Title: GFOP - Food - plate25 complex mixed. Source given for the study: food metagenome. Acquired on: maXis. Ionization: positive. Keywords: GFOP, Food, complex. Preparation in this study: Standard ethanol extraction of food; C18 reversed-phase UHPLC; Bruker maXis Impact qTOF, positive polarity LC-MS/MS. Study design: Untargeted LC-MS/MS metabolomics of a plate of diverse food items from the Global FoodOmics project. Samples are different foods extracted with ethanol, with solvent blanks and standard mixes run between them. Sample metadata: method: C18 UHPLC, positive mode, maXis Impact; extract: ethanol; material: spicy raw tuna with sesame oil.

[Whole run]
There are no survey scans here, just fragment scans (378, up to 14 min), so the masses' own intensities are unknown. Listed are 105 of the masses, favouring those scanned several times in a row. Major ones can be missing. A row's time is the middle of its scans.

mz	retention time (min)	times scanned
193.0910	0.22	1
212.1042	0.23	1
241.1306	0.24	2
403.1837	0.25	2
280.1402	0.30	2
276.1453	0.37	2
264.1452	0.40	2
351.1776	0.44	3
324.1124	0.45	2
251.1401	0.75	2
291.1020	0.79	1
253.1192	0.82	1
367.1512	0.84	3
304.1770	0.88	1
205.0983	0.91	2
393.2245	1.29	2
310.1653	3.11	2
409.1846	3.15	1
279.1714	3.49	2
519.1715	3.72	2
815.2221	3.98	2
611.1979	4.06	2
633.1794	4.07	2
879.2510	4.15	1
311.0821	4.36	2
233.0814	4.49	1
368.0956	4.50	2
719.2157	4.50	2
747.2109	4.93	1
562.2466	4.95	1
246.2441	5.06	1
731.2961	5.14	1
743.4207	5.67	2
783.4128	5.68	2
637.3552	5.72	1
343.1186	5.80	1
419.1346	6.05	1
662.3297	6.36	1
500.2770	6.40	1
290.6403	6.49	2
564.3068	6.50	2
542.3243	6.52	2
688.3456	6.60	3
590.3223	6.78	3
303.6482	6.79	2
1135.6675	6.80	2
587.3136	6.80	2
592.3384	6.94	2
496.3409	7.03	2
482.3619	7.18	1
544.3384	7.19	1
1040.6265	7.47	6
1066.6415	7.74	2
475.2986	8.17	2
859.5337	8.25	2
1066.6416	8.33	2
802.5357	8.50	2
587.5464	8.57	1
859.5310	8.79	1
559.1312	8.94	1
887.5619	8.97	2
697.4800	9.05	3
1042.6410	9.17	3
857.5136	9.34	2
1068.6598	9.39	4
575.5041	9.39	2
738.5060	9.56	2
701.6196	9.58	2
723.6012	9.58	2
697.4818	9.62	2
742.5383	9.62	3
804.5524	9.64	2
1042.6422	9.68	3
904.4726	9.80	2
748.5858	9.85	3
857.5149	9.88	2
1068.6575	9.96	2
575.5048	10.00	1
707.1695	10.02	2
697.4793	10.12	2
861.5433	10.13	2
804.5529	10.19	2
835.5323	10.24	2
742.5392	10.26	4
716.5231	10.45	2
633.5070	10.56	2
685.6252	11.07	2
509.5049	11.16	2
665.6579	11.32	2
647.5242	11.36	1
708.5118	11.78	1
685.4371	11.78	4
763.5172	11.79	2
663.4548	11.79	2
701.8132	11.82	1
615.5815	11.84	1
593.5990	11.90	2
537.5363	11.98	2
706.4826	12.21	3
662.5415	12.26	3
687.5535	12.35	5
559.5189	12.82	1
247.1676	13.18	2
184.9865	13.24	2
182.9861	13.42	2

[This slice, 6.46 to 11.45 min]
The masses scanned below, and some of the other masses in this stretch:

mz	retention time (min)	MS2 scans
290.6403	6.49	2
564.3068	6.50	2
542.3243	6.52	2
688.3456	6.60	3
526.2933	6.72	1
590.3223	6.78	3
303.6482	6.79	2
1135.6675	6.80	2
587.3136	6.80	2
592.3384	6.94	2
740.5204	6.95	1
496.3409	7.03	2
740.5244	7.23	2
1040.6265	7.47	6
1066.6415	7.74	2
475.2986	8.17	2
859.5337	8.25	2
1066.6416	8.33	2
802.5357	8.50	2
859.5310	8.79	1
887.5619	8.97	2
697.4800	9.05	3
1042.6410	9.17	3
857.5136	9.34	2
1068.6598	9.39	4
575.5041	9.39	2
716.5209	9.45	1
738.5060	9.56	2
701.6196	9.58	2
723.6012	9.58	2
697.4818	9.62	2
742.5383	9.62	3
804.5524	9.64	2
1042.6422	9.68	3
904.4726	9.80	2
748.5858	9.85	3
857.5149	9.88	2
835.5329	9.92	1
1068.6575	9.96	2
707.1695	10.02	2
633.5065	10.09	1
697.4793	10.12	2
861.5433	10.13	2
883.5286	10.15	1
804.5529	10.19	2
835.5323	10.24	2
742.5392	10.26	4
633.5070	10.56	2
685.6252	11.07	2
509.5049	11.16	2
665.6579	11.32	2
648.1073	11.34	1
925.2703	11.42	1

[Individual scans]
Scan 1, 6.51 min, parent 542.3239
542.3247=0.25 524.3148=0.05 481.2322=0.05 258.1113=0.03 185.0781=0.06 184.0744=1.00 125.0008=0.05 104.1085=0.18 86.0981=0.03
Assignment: Lipid: LPC 20:5 (C28H48NO7P, [M+H]+).
Fragment ions: 104.1085: C5H14NO+ | 125.0008: C2H6O4P+ | 184.0744: C5H15NO4P+ | 524.3148: C28H47NO6P+ (H2O lost) | 542.3247: C28H49NO7P+ (precursor)

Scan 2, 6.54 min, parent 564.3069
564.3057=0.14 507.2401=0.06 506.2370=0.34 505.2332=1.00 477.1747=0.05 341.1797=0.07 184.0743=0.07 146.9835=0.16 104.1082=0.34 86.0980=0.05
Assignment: Appears at about the same time as scan 1, and together they fit one molecule, C28H48NO7P, as [M+H]+ there and [M+Na]+ here. Probably LPC 20:5, C28H48NO7P, as [M+Na]+. (p = 0.73).
Fragment ions: 104.1082: C5H14NO+ | 146.9835: C2H5NaO4P+ | 505.2332: C25H39NaO7P+ (C3H9N lost)

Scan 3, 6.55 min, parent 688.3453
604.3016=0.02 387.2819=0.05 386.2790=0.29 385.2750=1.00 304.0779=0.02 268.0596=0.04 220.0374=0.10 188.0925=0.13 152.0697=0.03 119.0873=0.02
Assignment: Best ion formula, uncertain: C33H55NO12P+. (p = 0.66).
Chance of each structure for C33H54NO12P [M+H]+: CCC=CCC=CCC=CCC=CCC=CCC=CCCC(=O)OC(CO)COP(=O)(O)OCCNCC1(O)OCC(O)C(O)C1O: 0.33 | CCC=CCC=CCC=CCC=CCC=CCC=CCCC(=O)OCC(O)COP(=O)(O)OCCNCC1(O)OCC(O)C(O)C1O: 0.14 | other: 0.53
Fragment ions: 188.0925: C8H14NO4+ | 220.0374: C7H11NO5P+ | 268.0596: C8H15NO7P+

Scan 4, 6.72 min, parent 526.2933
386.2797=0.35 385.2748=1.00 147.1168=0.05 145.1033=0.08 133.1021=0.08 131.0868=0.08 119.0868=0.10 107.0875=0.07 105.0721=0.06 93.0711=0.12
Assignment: Fragments are those of a lysophosphatidylethanolamine. Mass fits LPE 22:6, C27H44NO7P, as [M+H]+.
Fragment ions: 93.0711: C7H9+ | 119.0868: C9H11+ | 131.0868: C10H11+ | 133.1021: C10H13+ | 147.1168: C11H15+

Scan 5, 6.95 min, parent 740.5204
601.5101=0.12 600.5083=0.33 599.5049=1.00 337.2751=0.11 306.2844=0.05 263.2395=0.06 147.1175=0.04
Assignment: PE 36:4, C41H74NO8P, [M+H]+; phosphatidylethanolamine by its class-specific fragments.
Fragment ions: 147.1175: C11H15+ | 263.2395: C18H31O+ | 337.2751: C21H37O3+ | 599.5049: C39H67O4+

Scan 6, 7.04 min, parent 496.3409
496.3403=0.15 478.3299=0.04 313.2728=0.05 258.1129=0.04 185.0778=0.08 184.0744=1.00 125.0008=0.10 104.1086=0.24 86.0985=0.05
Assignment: [M+H]+ of LPC 16:0, C24H50NO7P (rule-based lipid annotation).
Fragment ions: 104.1086: C5H14NO+ | 125.0008: C2H6O4P+ | 184.0744: C5H15NO4P+ | 478.3299: C24H49NO6P+ (H2O lost) | 496.3403: C24H51NO7P+ (precursor)

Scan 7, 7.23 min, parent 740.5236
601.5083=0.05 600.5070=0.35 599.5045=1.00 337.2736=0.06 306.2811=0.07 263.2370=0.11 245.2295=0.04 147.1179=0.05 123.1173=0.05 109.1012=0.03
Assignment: Fragments are those of a phosphatidylethanolamine. Mass fits PE 36:4, C41H74NO8P, as [M+H]+.
Fragment ions: 123.1173: C9H15+ | 147.1179: C11H15+ | 263.2370: C18H31O+ | 306.2811: C20H36NO+ | 599.5045: C39H67O4+

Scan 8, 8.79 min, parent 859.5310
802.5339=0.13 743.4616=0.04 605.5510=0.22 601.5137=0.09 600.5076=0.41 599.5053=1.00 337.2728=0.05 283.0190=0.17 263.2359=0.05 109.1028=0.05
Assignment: Likely formula C45H79O13P ([M+H]+, ion C45H80O13P+). (p = 0.95). Likely class: Glycerophospholipids.
Fragment ions: 109.1028: C8H13+ | 599.5053: C39H67O4+ | 605.5510: C39H73O4+

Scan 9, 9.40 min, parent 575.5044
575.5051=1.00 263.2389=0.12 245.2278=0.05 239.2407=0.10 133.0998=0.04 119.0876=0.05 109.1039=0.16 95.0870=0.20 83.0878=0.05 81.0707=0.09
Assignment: Best ion formula, uncertain: C37H67O4+. The call may need more than this one scan.

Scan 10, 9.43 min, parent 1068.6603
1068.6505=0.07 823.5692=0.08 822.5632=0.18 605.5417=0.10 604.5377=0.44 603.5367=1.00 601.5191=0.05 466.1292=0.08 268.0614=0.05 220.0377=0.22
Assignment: Likely formula C53H98NO18P ([M+H]+, ion C53H99NO18P+). (p = 0.77).
Chance of each structure for C53H98NO18P [M+H]+: CCCCCCCCC=CCCCCCCCC(=O)OCC(COP(=O)(O)OCCNCC1(O)OCC(O)C(OC2OC(CO)C(O)C(O)C2O)C1O)OC(=O)CCCCCCCC=CCCCCCCCC (in silico): 0.13 | other: 0.87
Fragment ions: 220.0377: C7H11NO5P+ | 268.0614: C15H10NO4+ | 601.5191: C39H69O4+ | 603.5367: C39H71O4+ | 822.5632: C42H80NO14+

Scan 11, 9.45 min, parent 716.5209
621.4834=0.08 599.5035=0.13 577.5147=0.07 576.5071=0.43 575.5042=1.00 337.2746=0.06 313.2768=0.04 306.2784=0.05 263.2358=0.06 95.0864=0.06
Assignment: Lipid: PE 34:2 (C39H74NO8P, [M+H]+). Only the total of carbons and double bonds is known.
Fragment ions: 95.0864: C7H11+ | 313.2768: C19H37O3+ | 337.2746: C21H37O3+ | 575.5042: C37H67O4+

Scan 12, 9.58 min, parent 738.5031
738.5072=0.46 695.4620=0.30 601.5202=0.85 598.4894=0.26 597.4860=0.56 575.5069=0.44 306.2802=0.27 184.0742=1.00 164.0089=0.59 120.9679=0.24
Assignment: Best ion formula, uncertain: C39H74NNaO8P+. (p = 0.86).
Fragment ions: 164.0089: C2H8NNaO4P+ | 597.4860: C37H66NaO4+ | 601.5202: C37H70NaO4+ | 695.4620: C37H69NaO8P+ (C2H5N lost) | 738.5072: C39H74NNaO8P+ (precursor)

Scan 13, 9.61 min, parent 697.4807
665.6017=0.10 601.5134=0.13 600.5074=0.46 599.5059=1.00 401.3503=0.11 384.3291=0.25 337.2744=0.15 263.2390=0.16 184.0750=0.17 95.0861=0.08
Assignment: Mass differences fit H3PO4 to 599.5059. Fragments with one fitting formula: 95.0861 C7H11+. Formula: undetermined. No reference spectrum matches.

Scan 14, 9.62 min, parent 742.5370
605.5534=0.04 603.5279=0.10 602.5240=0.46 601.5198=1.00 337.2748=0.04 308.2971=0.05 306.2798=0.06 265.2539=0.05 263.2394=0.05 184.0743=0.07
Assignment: Ion formula C41H77NO8P+; adduct and structure open. (p = 1.00).
Fragment ions: 184.0743: C5H15NO4P+ | 263.2394: C18H31O+ | 265.2539: C18H33O+ | 306.2798: C20H36NO+ | 308.2971: C20H38NO+ | 601.5198: C39H69O4+ | 605.5534: C39H73O4+

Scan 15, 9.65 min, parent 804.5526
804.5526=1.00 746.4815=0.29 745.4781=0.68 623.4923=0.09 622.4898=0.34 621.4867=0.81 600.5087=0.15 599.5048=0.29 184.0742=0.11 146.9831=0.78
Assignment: A weak lead: PC 36:4, C44H80NO8P, [M+Na]+. (p = 0.60).
Fragment ions: 146.9831: C2H5NaO4P+ | 745.4781: C41H71NaO8P+ (C3H9N lost) | 804.5526: C44H80NNaO8P+ (precursor)

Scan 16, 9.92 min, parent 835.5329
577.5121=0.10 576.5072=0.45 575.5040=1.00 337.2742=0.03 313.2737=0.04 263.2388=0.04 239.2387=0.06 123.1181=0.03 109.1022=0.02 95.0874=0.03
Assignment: A weak lead: PI 34:2, C43H79O13P, [M+H]+. (p = 0.64).
Fragment ions: 239.2387: C16H31O+ | 575.5040: C37H67O4+

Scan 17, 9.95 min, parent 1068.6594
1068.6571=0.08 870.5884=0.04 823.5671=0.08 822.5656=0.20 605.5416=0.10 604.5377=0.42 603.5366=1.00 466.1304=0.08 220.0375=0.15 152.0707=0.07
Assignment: Likely formula C53H98NO18P ([M+H]+, ion C53H99NO18P+). (p = 0.77).
Chance of each structure for C53H98NO18P [M+H]+: CCCCCCCCC=CCCCCCCCC(=O)OCC(COP(=O)(O)OCCNCC1(O)OCC(O)C(OC2OC(CO)C(O)C(O)C2O)C1O)OC(=O)CCCCCCCC=CCCCCCCCC (in silico): 0.13 | other: 0.87
Fragment ions: 152.0707: C8H10NO2+ | 220.0375: C7H11NO5P+ | 603.5366: C39H71O4+ | 822.5656: C42H80NO14+ | 1068.6571: C53H99NO18P+ (precursor)

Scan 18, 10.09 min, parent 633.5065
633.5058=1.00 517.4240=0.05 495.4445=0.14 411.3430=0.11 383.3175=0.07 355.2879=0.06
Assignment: Best ion formula, uncertain: C37H70NaO6+.
Fragment ions: 355.2879: C21H39O4+ | 517.4240: C31H58NaO4+ | 633.5058: C37H70NaO6+ (precursor)

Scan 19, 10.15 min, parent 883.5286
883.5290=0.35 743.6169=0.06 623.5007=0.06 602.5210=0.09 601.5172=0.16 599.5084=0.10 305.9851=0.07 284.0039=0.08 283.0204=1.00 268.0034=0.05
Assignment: Likely formula C45H81O13P ([M+Na]+, ion C45H81NaO13P+). (p = 0.90).
Fragment ions: 283.0204: C6H13NaO9P+

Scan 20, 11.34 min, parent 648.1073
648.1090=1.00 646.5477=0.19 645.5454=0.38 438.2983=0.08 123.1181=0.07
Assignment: Likely inorganic or metal-containing ion. (p = 0.65)

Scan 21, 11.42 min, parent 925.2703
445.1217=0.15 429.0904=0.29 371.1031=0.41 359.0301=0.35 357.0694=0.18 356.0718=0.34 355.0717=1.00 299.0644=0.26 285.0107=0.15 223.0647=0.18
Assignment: Likely siloxane background ion. (p = 0.95)

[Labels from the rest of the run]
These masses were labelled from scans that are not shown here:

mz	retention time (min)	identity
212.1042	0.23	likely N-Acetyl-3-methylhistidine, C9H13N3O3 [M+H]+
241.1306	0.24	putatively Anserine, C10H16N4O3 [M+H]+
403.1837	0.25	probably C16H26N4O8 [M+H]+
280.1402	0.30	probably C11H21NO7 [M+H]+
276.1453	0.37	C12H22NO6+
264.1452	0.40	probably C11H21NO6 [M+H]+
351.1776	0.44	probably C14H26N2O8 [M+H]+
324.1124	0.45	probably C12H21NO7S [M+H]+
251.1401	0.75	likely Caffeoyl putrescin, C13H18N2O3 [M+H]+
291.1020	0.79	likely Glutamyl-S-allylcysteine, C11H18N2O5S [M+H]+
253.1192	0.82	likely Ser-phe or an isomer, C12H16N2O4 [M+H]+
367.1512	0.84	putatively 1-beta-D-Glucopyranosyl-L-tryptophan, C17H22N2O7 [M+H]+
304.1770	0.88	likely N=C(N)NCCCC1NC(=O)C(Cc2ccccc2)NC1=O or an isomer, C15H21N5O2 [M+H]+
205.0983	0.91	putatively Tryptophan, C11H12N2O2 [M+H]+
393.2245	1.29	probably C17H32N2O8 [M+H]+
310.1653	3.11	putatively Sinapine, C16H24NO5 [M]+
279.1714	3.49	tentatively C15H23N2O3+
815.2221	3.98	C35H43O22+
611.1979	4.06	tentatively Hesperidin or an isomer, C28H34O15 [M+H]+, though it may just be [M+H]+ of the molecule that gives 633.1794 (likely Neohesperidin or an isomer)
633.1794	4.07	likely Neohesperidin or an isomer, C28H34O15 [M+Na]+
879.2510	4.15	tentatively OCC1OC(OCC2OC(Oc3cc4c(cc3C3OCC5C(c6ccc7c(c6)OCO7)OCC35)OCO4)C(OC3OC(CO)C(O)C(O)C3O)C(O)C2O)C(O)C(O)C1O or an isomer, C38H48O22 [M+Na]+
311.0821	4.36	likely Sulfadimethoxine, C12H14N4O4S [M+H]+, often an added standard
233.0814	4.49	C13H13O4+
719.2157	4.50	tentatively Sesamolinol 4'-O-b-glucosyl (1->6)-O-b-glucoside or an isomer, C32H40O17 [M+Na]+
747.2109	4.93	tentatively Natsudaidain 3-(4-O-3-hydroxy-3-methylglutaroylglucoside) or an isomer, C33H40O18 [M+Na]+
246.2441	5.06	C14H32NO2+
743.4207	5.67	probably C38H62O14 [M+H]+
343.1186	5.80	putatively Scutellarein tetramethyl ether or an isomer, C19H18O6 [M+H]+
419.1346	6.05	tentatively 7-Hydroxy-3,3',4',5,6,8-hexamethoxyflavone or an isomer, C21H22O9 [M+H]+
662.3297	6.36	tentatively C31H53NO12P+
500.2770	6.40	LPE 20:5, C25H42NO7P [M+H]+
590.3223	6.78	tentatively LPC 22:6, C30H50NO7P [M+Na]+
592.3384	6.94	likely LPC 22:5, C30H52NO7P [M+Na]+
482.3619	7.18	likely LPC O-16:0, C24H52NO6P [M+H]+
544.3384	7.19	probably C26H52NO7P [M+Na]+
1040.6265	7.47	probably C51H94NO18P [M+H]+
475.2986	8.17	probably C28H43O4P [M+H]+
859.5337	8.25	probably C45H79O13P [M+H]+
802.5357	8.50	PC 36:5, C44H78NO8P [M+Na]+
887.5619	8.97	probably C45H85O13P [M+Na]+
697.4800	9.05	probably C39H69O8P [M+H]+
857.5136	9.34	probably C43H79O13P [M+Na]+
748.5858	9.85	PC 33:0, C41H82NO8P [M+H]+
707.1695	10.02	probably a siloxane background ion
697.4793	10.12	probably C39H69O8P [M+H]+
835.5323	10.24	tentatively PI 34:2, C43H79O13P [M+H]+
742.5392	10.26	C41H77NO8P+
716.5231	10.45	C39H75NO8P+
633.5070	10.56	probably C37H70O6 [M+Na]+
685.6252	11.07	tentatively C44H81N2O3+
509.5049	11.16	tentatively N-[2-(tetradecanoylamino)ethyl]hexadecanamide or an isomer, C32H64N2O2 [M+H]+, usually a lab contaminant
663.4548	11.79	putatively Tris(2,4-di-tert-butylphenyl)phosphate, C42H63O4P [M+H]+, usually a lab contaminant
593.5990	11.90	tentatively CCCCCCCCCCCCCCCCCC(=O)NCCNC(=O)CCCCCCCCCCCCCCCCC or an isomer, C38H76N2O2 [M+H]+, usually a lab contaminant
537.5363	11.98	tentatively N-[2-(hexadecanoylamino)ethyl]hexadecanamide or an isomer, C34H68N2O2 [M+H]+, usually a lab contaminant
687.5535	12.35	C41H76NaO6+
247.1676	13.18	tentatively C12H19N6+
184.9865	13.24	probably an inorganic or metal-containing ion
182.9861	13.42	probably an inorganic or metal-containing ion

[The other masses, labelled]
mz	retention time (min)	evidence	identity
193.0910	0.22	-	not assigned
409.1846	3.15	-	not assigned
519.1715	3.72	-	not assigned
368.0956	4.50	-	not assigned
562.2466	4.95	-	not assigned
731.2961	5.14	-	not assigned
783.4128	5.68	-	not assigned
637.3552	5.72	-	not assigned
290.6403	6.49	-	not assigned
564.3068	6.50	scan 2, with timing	probably [M+Na]+ of the molecule that gives 542.3243 (LPC 20:5)
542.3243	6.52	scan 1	LPC 20:5, C28H48NO7P [M+H]+
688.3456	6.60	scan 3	tentatively C33H55NO12P+
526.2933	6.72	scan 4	LPE 22:6, C27H44NO7P [M+H]+
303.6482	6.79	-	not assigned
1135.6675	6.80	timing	probably [2M+H]+ of the molecule that gives 590.3223 (tentatively LPC 22:6)
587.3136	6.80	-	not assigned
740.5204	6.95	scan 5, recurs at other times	PE 36:4, C41H74NO8P [M+H]+ (perhaps background, or a peak's tail)
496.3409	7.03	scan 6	LPC 16:0, C24H50NO7P [M+H]+
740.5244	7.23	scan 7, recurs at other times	PE 36:4, C41H74NO8P [M+H]+ (perhaps background, or a peak's tail)
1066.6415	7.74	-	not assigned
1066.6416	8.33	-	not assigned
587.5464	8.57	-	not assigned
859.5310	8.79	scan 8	probably C45H79O13P [M+H]+
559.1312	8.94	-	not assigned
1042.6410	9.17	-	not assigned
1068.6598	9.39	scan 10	probably C53H98NO18P [M+H]+
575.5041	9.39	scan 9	tentatively C37H67O4+
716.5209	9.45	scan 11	PE 34:2, C39H74NO8P [M+H]+
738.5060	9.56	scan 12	tentatively C39H74NNaO8P+
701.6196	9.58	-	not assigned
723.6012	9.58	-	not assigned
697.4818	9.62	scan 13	not assigned
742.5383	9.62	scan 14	C41H77NO8P+
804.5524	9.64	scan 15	tentatively PC 36:4, C44H80NO8P [M+Na]+
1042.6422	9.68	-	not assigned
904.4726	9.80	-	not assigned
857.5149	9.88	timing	probably [M+Na]+ of the molecule that gives 835.5329 (tentatively PI 34:2)
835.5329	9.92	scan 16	tentatively PI 34:2, C43H79O13P [M+H]+
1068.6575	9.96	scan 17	probably C53H98NO18P [M+H]+
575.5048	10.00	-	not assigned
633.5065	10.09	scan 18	tentatively C37H70NaO6+
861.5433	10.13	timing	probably [M+H]+ of the molecule that gives 883.5286 (C45H81O13P)
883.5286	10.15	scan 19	probably C45H81O13P [M+Na]+
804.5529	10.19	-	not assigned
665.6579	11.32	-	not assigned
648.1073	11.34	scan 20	probably an inorganic or metal-containing ion
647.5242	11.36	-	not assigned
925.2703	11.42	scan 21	probably a siloxane background ion
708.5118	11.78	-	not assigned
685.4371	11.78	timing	probably [M+Na]+ of the molecule that gives 663.4548 (putatively Tris(2,4-di-tert-butylphenyl)phosphate), usually a lab contaminant
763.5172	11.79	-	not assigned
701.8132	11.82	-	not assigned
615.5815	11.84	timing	probably [M+Na]+ of the molecule that gives 593.5990 (C38H76N2O2), usually a lab contaminant
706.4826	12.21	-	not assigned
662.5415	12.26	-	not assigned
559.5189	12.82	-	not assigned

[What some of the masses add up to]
- At 6.52 min, 2 masses probably come from one molecule, LPC 20:5 (C28H48NO7P): 542.3243 [M+H]+ and 564.3068 [M+Na]+.
- At 6.78 min, 2 masses probably come from one molecule, tentatively LPC 22:6 (C30H50NO7P): 590.3223 [M+Na]+ and 1135.6675 [2M+H]+.
- At 9.92 min, 2 masses probably come from one molecule, tentatively PI 34:2 (C43H79O13P): 835.5329 [M+H]+ and 857.5149 [M+Na]+.
- At 10.15 min, 2 masses probably come from one molecule, C45H81O13P: 883.5286 [M+Na]+ and 861.5433 [M+H]+.
- At 11.79 min, 2 masses probably come from one molecule, putatively Tris(2,4-di-tert-butylphenyl)phosphate (C42H63O4P), usually a lab contaminant: 663.4548 [M+H]+ and 685.4371 [M+Na]+.
- At 11.90 min, 2 masses probably come from one molecule, tentatively CCCCCCCCCCCCCCCCCC(=O)NCCNC(=O)CCCCCCCCCCCCCCCCC or an isomer (C38H76N2O2), usually a lab contaminant: 593.5990 [M+H]+ and 615.5815 [M+Na]+.